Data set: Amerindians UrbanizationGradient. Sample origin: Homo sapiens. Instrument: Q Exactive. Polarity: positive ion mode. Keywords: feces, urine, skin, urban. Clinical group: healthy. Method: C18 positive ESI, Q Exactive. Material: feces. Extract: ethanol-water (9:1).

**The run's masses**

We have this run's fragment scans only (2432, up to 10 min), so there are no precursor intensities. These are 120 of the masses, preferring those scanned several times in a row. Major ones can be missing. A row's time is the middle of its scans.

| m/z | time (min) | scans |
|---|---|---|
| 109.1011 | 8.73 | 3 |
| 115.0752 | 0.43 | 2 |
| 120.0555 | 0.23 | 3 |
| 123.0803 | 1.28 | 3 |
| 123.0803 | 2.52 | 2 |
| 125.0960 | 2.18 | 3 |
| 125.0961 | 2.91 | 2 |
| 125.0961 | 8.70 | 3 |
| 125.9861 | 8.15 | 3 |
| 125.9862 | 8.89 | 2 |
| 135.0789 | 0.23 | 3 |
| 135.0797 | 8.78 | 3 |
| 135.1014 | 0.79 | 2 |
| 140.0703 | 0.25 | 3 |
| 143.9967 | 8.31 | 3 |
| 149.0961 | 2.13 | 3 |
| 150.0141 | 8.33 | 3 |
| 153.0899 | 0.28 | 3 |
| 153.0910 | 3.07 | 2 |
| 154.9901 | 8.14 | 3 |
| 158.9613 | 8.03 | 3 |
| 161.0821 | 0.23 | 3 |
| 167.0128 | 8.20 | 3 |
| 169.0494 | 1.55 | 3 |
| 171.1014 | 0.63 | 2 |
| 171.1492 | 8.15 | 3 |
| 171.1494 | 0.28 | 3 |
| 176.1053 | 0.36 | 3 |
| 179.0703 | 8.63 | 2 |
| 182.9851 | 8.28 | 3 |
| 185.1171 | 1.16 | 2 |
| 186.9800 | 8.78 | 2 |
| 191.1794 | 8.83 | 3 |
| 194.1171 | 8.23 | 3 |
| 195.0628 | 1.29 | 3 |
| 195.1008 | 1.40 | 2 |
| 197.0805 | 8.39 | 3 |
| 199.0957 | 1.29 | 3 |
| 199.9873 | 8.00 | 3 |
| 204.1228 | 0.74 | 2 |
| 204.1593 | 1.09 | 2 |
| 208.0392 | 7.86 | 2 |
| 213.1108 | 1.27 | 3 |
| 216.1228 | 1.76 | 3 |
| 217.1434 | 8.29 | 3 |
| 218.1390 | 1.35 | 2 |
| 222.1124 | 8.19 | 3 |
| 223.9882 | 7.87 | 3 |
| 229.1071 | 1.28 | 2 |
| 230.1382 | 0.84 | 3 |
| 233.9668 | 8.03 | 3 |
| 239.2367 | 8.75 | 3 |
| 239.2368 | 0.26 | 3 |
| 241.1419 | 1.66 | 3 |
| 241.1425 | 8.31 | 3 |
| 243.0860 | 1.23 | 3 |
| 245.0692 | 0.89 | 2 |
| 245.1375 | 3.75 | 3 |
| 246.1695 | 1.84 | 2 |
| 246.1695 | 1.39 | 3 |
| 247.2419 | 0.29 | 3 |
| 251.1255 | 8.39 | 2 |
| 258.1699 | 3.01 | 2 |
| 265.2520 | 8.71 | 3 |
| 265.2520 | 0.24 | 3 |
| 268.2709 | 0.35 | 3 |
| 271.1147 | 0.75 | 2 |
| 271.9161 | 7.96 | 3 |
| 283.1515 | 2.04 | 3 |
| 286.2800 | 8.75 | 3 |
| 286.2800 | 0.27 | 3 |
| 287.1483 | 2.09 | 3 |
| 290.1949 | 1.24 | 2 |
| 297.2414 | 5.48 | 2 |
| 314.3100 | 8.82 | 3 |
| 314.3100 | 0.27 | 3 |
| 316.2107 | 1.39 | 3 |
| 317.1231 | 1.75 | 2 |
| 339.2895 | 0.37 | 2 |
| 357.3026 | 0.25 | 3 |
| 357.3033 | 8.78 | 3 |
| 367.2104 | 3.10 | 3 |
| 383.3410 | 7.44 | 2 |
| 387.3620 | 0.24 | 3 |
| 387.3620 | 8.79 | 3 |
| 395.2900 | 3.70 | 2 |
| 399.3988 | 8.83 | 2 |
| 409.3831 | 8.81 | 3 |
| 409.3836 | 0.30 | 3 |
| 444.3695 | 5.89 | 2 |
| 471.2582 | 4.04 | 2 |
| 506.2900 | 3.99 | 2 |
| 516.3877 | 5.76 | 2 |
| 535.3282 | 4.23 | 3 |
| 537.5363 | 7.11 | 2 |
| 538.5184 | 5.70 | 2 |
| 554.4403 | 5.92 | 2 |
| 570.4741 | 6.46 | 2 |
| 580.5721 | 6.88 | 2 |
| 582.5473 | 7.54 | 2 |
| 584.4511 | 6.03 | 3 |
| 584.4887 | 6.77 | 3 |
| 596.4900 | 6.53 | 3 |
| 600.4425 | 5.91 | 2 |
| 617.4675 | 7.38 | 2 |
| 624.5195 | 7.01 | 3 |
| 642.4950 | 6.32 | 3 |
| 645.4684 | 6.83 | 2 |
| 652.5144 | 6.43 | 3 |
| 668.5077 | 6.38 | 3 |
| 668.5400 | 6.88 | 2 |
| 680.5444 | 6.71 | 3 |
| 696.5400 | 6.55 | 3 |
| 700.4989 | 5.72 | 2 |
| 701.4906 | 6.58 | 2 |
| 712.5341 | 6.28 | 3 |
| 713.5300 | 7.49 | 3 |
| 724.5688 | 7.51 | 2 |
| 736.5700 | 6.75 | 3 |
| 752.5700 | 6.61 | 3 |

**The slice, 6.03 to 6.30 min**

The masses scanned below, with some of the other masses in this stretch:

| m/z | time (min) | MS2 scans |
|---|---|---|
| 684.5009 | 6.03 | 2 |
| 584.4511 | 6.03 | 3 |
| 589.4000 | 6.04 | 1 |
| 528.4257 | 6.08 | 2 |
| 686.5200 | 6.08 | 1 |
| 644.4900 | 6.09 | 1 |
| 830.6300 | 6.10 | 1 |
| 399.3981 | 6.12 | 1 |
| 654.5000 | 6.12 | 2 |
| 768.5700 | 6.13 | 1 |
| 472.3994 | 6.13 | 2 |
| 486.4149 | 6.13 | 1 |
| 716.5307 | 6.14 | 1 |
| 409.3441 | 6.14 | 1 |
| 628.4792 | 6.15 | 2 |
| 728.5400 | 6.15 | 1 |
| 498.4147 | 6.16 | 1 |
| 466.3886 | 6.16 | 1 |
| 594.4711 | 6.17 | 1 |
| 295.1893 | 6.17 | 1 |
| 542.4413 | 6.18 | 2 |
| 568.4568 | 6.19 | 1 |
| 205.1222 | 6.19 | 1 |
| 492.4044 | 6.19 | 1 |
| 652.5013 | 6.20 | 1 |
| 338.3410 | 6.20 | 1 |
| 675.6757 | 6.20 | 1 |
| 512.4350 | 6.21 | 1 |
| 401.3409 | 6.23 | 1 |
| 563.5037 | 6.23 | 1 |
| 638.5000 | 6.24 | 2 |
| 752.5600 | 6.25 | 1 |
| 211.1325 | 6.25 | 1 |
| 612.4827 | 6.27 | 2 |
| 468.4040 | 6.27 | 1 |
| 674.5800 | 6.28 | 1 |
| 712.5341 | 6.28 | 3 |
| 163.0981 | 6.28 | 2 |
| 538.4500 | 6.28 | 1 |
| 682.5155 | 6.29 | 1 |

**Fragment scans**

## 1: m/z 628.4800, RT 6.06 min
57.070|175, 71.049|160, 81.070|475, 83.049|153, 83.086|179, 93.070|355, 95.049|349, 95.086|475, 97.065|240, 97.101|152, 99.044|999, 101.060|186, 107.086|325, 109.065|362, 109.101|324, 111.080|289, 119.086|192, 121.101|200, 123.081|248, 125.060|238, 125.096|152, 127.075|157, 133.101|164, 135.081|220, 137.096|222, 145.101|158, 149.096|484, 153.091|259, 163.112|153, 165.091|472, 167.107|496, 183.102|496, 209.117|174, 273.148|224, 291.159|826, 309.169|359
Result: Best ion formula, uncertain: C35H66NO8+.
Peak formulas, by exact mass: 57.070 = C4H9+ | 71.049 = C4H7O+ | 81.070 = C6H9+ | 83.049 = C5H7O+ | 83.086 = C6H11+ | 93.070 = C7H9+ | 95.049 = C6H7O+ | 95.086 = C7H11+ | 97.065 = C6H9O+ | 97.101 = C7H13+ | 99.044 = C5H7O2+ | 101.060 = C5H9O2+ | 107.086 = C8H11+ | 109.065 = C7H9O+ | 109.101 = C8H13+ | 111.080 = C7H11O+ | 119.086 = C9H11+ | 125.060 = C7H9O2+ | 127.075 = C7H11O2+ | 137.096 = C9H13O+ | 145.101 = C11H13+ | 153.091 = C9H13O2+ | 163.112 = C11H15O+ | 165.091 = C10H13O2+ | 167.107 = C10H15O2+ | 183.102 = C10H15O3+ | 209.117 = C12H17O3+ | 273.148 = C17H21O3+ | 291.159 = C17H23O4+ | 309.169 = C17H25O5+

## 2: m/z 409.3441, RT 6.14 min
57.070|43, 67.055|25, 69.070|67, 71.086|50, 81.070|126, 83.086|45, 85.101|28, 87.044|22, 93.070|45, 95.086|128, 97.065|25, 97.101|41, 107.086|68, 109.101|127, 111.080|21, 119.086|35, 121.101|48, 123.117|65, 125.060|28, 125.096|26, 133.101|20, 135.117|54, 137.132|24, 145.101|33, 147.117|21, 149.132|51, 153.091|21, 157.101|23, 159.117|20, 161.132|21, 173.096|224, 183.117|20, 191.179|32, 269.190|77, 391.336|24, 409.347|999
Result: Composition C29H45O+; not identified further.
Peak formulas, by exact mass: 57.070 = C4H9+ | 67.055 = C5H7+ | 69.070 = C5H9+ | 71.086 = C5H11+ | 81.070 = C6H9+ | 83.086 = C6H11+ | 85.101 = C6H13+ | 93.070 = C7H9+ | 95.086 = C7H11+ | 97.065 = C6H9O+ | 97.101 = C7H13+ | 107.086 = C8H11+ | 109.101 = C8H13+ | 111.080 = C7H11O+ | 119.086 = C9H11+ | 123.117 = C9H15+ | 137.132 = C10H17+ | 145.101 = C11H13+ | 147.117 = C11H15+ | 149.132 = C11H17+ | 157.101 = C12H13+ | 159.117 = C12H15+ | 161.132 = C12H17+ | 173.096 = C12H13O+ | 183.117 = C14H15+ | 191.179 = C14H23+ | 269.190 = C19H25O+ | 391.336 = C29H43+ | 409.347 = precursor

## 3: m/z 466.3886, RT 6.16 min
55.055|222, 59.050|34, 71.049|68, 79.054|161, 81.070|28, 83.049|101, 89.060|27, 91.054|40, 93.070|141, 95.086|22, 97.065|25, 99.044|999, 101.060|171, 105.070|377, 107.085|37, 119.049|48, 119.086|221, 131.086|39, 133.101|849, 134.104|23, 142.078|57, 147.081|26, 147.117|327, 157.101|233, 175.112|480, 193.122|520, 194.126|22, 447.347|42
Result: Ion C28H52NO4+, likely [M+NH4]+ of C28H48O4; structure open.
Peak formulas, by exact mass: 55.055 = C4H7+ | 71.049 = C4H7O+ | 79.054 = C6H7+ | 83.049 = C5H7O+ | 91.054 = C7H7+ | 93.070 = C7H9+ | 99.044 = C5H7O2+ | 101.060 = C5H9O2+ | 105.070 = C8H9+ | 119.049 = C8H7O+ | 119.086 = C9H11+ | 147.117 = C11H15+ | 157.101 = C12H13+ | 175.112 = C12H15O+ | 193.122 = C12H17O2+

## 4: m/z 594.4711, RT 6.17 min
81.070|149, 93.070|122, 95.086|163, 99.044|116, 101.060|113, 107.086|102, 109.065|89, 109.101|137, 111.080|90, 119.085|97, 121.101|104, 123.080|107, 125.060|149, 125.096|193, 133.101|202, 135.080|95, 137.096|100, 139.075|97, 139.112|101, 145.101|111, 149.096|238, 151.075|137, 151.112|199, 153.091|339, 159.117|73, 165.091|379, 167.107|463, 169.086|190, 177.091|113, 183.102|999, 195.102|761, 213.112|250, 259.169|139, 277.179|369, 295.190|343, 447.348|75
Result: Ion C35H64NO6+, likely [M+NH4]+ of C35H60O6; structure open.
Peak formulas, by exact mass: 81.070 = C6H9+ | 93.070 = C7H9+ | 95.086 = C7H11+ | 99.044 = C5H7O2+ | 101.060 = C5H9O2+ | 107.086 = C8H11+ | 109.065 = C7H9O+ | 109.101 = C8H13+ | 111.080 = C7H11O+ | 119.085 = C9H11+ | 125.060 = C7H9O2+ | 137.096 = C9H13O+ | 139.075 = C8H11O2+ | 139.112 = C9H15O+ | 145.101 = C11H13+ | 151.075 = C9H11O2+ | 151.112 = C10H15O+ | 153.091 = C9H13O2+ | 159.117 = C12H15+ | 165.091 = C10H13O2+ | 167.107 = C10H15O2+ | 169.086 = C9H13O3+ | 177.091 = C11H13O2+ | 183.102 = C10H15O3+ | 195.102 = C11H15O3+ | 213.112 = C11H17O4+ | 259.169 = C17H23O2+ | 277.179 = C17H25O3+ | 295.190 = C17H27O4+ | 447.348 = C28H47O4+

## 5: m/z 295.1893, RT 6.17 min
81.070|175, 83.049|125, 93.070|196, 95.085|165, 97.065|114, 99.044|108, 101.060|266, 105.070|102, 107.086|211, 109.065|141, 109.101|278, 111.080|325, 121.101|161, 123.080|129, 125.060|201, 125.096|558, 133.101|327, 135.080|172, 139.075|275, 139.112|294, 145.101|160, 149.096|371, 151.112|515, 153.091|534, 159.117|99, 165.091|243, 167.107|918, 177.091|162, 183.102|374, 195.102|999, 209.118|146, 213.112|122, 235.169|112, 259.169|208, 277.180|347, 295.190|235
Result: Composition C17H27O4+; not identified further.
Peak formulas, by exact mass: 81.070 = C6H9+ | 83.049 = C5H7O+ | 93.070 = C7H9+ | 95.085 = C7H11+ | 97.065 = C6H9O+ | 99.044 = C5H7O2+ | 101.060 = C5H9O2+ | 105.070 = C8H9+ | 107.086 = C8H11+ | 109.065 = C7H9O+ | 109.101 = C8H13+ | 111.080 = C7H11O+ | 125.060 = C7H9O2+ | 139.075 = C8H11O2+ | 139.112 = C9H15O+ | 145.101 = C11H13+ | 151.112 = C10H15O+ | 153.091 = C9H13O2+ | 159.117 = C12H15+ | 165.091 = C10H13O2+ | 167.107 = C10H15O2+ | 177.091 = C11H13O2+ | 183.102 = C10H15O3+ | 195.102 = C11H15O3+ | 209.118 = C12H17O3+ | 213.112 = C11H17O4+ | 235.169 = C15H23O2+ | 259.169 = C17H23O2+ | 277.180 = C17H25O3+ | 295.190 = precursor

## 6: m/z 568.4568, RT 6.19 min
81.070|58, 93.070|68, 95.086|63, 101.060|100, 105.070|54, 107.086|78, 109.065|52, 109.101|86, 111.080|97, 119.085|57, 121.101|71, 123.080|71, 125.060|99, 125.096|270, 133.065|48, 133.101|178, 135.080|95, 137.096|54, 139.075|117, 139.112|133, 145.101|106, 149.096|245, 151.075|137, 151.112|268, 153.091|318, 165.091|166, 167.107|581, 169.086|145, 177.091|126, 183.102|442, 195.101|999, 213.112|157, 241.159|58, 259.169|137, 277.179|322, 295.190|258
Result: Ion C33H62NO6+, likely [M+NH4]+ of C33H58O6; structure open.
Peak formulas, by exact mass: 81.070 = C6H9+ | 93.070 = C7H9+ | 95.086 = C7H11+ | 101.060 = C5H9O2+ | 105.070 = C8H9+ | 107.086 = C8H11+ | 109.065 = C7H9O+ | 109.101 = C8H13+ | 111.080 = C7H11O+ | 119.085 = C9H11+ | 125.060 = C7H9O2+ | 133.065 = C9H9O+ | 137.096 = C9H13O+ | 139.075 = C8H11O2+ | 139.112 = C9H15O+ | 145.101 = C11H13+ | 151.075 = C9H11O2+ | 151.112 = C10H15O+ | 153.091 = C9H13O2+ | 165.091 = C10H13O2+ | 167.107 = C10H15O2+ | 169.086 = C9H13O3+ | 177.091 = C11H13O2+ | 183.102 = C10H15O3+ | 195.101 = C11H15O3+ | 213.112 = C11H17O4+ | 241.159 = C17H21O+ | 259.169 = C17H23O2+ | 277.179 = C17H25O3+ | 295.190 = C17H27O4+

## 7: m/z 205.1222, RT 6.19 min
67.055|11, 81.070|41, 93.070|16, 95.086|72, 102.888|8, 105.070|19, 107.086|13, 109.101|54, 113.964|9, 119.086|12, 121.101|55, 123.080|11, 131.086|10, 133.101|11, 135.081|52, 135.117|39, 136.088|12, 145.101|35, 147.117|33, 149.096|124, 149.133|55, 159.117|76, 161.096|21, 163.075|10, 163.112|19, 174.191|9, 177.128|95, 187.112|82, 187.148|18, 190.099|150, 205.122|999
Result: Composition C13H17O2+; not identified further.
Peak formulas, by exact mass: 67.055 = C5H7+ | 81.070 = C6H9+ | 93.070 = C7H9+ | 95.086 = C7H11+ | 105.070 = C8H9+ | 107.086 = C8H11+ | 109.101 = C8H13+ | 119.086 = C9H11+ | 131.086 = C10H11+ | 145.101 = C11H13+ | 147.117 = C11H15+ | 149.133 = C11H17+ | 159.117 = C12H15+ | 161.096 = C11H13O+ | 163.075 = C10H11O2+ | 163.112 = C11H15O+ | 177.128 = C12H17O+ | 187.112 = C13H15O+ | 190.099 = C12H14O2+• | 205.122 = precursor

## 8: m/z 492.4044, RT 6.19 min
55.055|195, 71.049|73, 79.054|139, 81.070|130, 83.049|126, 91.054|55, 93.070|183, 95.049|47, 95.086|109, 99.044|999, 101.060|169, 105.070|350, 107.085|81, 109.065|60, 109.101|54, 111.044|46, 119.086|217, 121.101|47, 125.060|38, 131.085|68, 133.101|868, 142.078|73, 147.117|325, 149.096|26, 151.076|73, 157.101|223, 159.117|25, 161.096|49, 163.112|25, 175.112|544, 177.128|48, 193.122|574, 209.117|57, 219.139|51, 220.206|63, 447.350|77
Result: Ion C30H54NO4+, likely [M+NH4]+ of C30H50O4; structure open.
Peak formulas, by exact mass: 55.055 = C4H7+ | 71.049 = C4H7O+ | 79.054 = C6H7+ | 81.070 = C6H9+ | 83.049 = C5H7O+ | 91.054 = C7H7+ | 93.070 = C7H9+ | 95.049 = C6H7O+ | 95.086 = C7H11+ | 99.044 = C5H7O2+ | 101.060 = C5H9O2+ | 105.070 = C8H9+ | 107.085 = C8H11+ | 109.065 = C7H9O+ | 109.101 = C8H13+ | 111.044 = C6H7O2+ | 119.086 = C9H11+ | 131.085 = C10H11+ | 147.117 = C11H15+ | 151.076 = C9H11O2+ | 157.101 = C12H13+ | 161.096 = C11H13O+ | 175.112 = C12H15O+ | 177.128 = C12H17O+ | 193.122 = C12H17O2+ | 209.117 = C12H17O3+ | 219.139 = C14H19O2+ | 220.206 = C15H26N+ | 447.350 = C28H47O4+

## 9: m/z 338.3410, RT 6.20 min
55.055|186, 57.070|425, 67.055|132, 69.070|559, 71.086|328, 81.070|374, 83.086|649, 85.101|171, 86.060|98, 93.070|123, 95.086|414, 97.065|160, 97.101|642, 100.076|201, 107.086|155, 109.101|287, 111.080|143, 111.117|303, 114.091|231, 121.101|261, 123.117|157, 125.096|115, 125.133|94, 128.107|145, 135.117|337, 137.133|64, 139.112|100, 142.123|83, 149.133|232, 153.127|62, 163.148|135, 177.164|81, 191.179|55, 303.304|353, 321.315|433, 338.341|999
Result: Composition C22H44NO+; not identified further. Likely class: Fatty Acyls.
Peak formulas, by exact mass: 55.055 = C4H7+ | 57.070 = C4H9+ | 67.055 = C5H7+ | 69.070 = C5H9+ | 71.086 = C5H11+ | 81.070 = C6H9+ | 83.086 = C6H11+ | 85.101 = C6H13+ | 86.060 = C4H8NO+ | 93.070 = C7H9+ | 95.086 = C7H11+ | 97.065 = C6H9O+ | 97.101 = C7H13+ | 100.076 = C5H10NO+ | 107.086 = C8H11+ | 109.101 = C8H13+ | 111.080 = C7H11O+ | 111.117 = C8H15+ | 114.091 = C6H12NO+ | 123.117 = C9H15+ | 125.133 = C9H17+ | 128.107 = C7H14NO+ | 137.133 = C10H17+ | 139.112 = C9H15O+ | 142.123 = C8H16NO+ | 149.133 = C11H17+ | 153.127 = C10H17O+ | 163.148 = C12H19+ | 177.164 = C13H21+ | 303.304 = C22H39+ | 321.315 = C22H41O+ | 338.341 = precursor

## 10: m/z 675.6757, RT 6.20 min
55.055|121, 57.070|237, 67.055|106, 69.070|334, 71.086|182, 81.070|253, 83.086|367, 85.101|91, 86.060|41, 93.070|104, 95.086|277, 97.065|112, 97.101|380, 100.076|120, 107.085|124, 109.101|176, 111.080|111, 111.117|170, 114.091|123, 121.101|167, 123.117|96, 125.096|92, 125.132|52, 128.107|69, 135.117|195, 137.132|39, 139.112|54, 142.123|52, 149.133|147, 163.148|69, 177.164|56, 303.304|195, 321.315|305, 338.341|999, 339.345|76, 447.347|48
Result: Composition C44H87N2O2+; not identified further. Likely class: Fatty Acyls.
Peak formulas, by exact mass: 55.055 = C4H7+ | 57.070 = C4H9+ | 67.055 = C5H7+ | 69.070 = C5H9+ | 71.086 = C5H11+ | 81.070 = C6H9+ | 83.086 = C6H11+ | 85.101 = C6H13+ | 86.060 = C4H8NO+ | 93.070 = C7H9+ | 95.086 = C7H11+ | 97.065 = C6H9O+ | 97.101 = C7H13+ | 100.076 = C5H10NO+ | 107.085 = C8H11+ | 109.101 = C8H13+ | 111.080 = C7H11O+ | 111.117 = C8H15+ | 114.091 = C6H12NO+ | 123.117 = C9H15+ | 125.132 = C9H17+ | 128.107 = C7H14NO+ | 139.112 = C9H15O+ | 142.123 = C8H16NO+ | 149.133 = C11H17+ | 163.148 = C12H19+ | 177.164 = C13H21+ | 303.304 = C22H39+ | 321.315 = C22H41O+ | 338.341 = C22H44NO+

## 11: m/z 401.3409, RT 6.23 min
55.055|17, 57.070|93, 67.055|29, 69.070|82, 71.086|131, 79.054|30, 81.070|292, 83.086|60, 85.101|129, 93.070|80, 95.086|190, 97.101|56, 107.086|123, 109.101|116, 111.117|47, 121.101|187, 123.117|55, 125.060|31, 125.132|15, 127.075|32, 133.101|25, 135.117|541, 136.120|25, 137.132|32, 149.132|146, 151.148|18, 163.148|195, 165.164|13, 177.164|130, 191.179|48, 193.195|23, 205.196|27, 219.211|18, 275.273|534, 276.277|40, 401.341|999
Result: Composition C27H45O2+; not identified further.
Peak formulas, by exact mass: 57.070 = C4H9+ | 67.055 = C5H7+ | 69.070 = C5H9+ | 71.086 = C5H11+ | 79.054 = C6H7+ | 81.070 = C6H9+ | 83.086 = C6H11+ | 85.101 = C6H13+ | 93.070 = C7H9+ | 95.086 = C7H11+ | 97.101 = C7H13+ | 107.086 = C8H11+ | 109.101 = C8H13+ | 111.117 = C8H15+ | 123.117 = C9H15+ | 125.060 = C7H9O2+ | 127.075 = C7H11O2+ | 137.132 = C10H17+ | 149.132 = C11H17+ | 163.148 = C12H19+ | 177.164 = C13H21+ | 191.179 = C14H23+ | 193.195 = C14H25+ | 205.196 = C15H25+ | 275.273 = C20H35+ | 401.341 = precursor

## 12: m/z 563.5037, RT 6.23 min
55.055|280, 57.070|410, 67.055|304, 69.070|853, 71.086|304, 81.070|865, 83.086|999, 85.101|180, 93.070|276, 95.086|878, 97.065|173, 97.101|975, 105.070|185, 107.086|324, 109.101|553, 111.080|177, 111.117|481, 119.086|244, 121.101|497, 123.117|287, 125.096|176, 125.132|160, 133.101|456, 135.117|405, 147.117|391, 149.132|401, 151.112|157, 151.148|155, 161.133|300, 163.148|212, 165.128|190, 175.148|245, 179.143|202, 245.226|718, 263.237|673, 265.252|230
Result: Composition C36H67O4+; not identified further.
Peak formulas, by exact mass: 55.055 = C4H7+ | 57.070 = C4H9+ | 67.055 = C5H7+ | 69.070 = C5H9+ | 71.086 = C5H11+ | 81.070 = C6H9+ | 83.086 = C6H11+ | 85.101 = C6H13+ | 93.070 = C7H9+ | 95.086 = C7H11+ | 97.065 = C6H9O+ | 97.101 = C7H13+ | 105.070 = C8H9+ | 107.086 = C8H11+ | 109.101 = C8H13+ | 111.080 = C7H11O+ | 111.117 = C8H15+ | 119.086 = C9H11+ | 123.117 = C9H15+ | 125.132 = C9H17+ | 147.117 = C11H15+ | 149.132 = C11H17+ | 151.112 = C10H15O+ | 151.148 = C11H19+ | 161.133 = C12H17+ | 163.148 = C12H19+ | 165.128 = C11H17O+ | 175.148 = C13H19+ | 179.143 = C12H19O+ | 245.226 = C18H29+ | 263.237 = C18H31O+ | 265.252 = C18H33O+

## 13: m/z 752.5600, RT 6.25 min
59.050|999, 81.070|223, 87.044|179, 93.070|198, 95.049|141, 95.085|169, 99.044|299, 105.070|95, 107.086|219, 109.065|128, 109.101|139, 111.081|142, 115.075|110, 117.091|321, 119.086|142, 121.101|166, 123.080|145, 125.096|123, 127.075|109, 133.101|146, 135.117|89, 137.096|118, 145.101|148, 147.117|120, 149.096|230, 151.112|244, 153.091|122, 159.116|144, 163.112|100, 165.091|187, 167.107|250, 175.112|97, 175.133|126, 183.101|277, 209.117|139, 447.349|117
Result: Best ion formula, uncertain: C43H79NO7P+. This scan alone may not settle the call.
Peak formulas, by exact mass: 59.050 = C3H7O+ | 81.070 = C6H9+ | 87.044 = C4H7O2+ | 93.070 = C7H9+ | 95.049 = C6H7O+ | 95.085 = C7H11+ | 99.044 = C5H7O2+ | 105.070 = C8H9+ | 107.086 = C8H11+ | 109.065 = C7H9O+ | 109.101 = C8H13+ | 111.081 = C7H11O+ | 115.075 = C6H11O2+ | 117.091 = C6H13O2+ | 119.086 = C9H11+ | 127.075 = C7H11O2+ | 137.096 = C9H13O+ | 145.101 = C11H13+ | 147.117 = C11H15+ | 151.112 = C10H15O+ | 153.091 = C9H13O2+ | 159.116 = C12H15+ | 163.112 = C11H15O+ | 165.091 = C10H13O2+ | 167.107 = C10H15O2+ | 175.112 = C12H15O+ | 175.133 = C9H19O3+ | 183.101 = C10H15O3+ | 209.117 = C12H17O3+ | 447.349 = C28H47O4+

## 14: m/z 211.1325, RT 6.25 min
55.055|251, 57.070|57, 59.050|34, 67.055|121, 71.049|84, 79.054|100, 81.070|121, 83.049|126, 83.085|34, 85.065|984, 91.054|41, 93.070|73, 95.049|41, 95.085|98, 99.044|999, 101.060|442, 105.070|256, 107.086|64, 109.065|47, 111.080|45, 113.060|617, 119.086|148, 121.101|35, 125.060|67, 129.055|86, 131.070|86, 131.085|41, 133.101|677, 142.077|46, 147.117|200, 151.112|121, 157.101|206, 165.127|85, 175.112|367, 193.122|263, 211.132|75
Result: Composition C12H19O3+; not identified further.
Peak formulas, by exact mass: 55.055 = C4H7+ | 57.070 = C4H9+ | 67.055 = C5H7+ | 71.049 = C4H7O+ | 79.054 = C6H7+ | 81.070 = C6H9+ | 83.049 = C5H7O+ | 85.065 = C5H9O+ | 91.054 = C7H7+ | 93.070 = C7H9+ | 95.049 = C6H7O+ | 95.085 = C7H11+ | 99.044 = C5H7O2+ | 101.060 = C5H9O2+ | 105.070 = C8H9+ | 107.086 = C8H11+ | 109.065 = C7H9O+ | 111.080 = C7H11O+ | 113.060 = C6H9O2+ | 119.086 = C9H11+ | 125.060 = C7H9O2+ | 129.055 = C6H9O3+ | 131.070 = C6H11O3+ | 131.085 = C10H11+ | 147.117 = C11H15+ | 151.112 = C10H15O+ | 157.101 = C12H13+ | 165.127 = C11H17O+ | 175.112 = C12H15O+ | 193.122 = C12H17O2+ | 211.132 = precursor

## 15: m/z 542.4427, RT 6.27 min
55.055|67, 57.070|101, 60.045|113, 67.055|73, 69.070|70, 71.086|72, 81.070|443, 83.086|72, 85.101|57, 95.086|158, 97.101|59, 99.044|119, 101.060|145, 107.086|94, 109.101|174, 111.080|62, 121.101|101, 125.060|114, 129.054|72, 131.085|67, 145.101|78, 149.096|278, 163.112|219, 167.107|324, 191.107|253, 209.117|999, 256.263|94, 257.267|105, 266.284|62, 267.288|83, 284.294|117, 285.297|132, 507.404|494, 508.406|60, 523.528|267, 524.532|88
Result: Ion C31H60NO6+, likely [M+NH4]+ of C31H56O6; structure open. This scan alone may not settle the call.
Peak formulas, by exact mass: 55.055 = C4H7+ | 57.070 = C4H9+ | 67.055 = C5H7+ | 69.070 = C5H9+ | 71.086 = C5H11+ | 81.070 = C6H9+ | 83.086 = C6H11+ | 85.101 = C6H13+ | 95.086 = C7H11+ | 97.101 = C7H13+ | 99.044 = C5H7O2+ | 101.060 = C5H9O2+ | 107.086 = C8H11+ | 109.101 = C8H13+ | 111.080 = C7H11O+ | 125.060 = C7H9O2+ | 129.054 = C6H9O3+ | 131.085 = C10H11+ | 145.101 = C11H13+ | 163.112 = C11H15O+ | 167.107 = C10H15O2+ | 191.107 = C12H15O2+ | 209.117 = C12H17O3+ | 256.263 = C16H34NO+ | 266.284 = C18H36N+ | 284.294 = C18H38NO+ | 507.404 = C31H55O5+

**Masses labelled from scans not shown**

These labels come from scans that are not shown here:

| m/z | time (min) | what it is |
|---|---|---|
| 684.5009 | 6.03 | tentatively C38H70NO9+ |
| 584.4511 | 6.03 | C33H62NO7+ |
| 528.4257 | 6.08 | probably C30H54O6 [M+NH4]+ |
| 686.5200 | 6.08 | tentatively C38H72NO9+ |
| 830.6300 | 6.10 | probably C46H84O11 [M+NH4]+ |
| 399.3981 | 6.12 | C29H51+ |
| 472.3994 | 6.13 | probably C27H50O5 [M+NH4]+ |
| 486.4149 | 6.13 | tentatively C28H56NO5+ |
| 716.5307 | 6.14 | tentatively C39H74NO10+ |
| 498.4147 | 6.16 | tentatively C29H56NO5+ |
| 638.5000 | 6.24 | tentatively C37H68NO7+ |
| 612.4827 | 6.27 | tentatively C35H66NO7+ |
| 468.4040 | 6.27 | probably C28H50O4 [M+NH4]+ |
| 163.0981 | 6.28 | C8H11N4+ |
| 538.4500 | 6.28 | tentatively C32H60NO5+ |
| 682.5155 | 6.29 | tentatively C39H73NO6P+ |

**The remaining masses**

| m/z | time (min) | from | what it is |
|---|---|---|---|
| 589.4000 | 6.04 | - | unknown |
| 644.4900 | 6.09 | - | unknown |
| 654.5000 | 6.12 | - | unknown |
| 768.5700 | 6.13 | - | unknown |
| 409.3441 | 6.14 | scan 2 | C29H45O+ |
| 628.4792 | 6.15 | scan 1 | tentatively C35H66NO8+ |
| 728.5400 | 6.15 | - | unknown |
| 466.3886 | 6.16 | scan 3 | probably C28H48O4 [M+NH4]+ |
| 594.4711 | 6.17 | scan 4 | probably C35H60O6 [M+NH4]+ |
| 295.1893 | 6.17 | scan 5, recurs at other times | C17H27O4+ (perhaps background, or a peak's tail) |
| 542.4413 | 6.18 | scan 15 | probably C31H56O6 [M+NH4]+ |
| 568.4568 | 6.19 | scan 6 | probably C33H58O6 [M+NH4]+ |
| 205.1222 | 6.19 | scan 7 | C13H17O2+ |
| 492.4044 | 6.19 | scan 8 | probably C30H50O4 [M+NH4]+ |
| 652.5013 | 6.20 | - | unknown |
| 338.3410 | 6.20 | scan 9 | C22H44NO+ |
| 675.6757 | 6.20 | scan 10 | C44H87N2O2+ |
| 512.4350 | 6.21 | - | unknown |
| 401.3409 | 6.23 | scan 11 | C27H45O2+ |
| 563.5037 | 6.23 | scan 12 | C36H67O4+ |
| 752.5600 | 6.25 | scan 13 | tentatively C43H79NO7P+ |
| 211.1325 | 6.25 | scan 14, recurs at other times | C12H19O3+ (perhaps background, or a peak's tail) |
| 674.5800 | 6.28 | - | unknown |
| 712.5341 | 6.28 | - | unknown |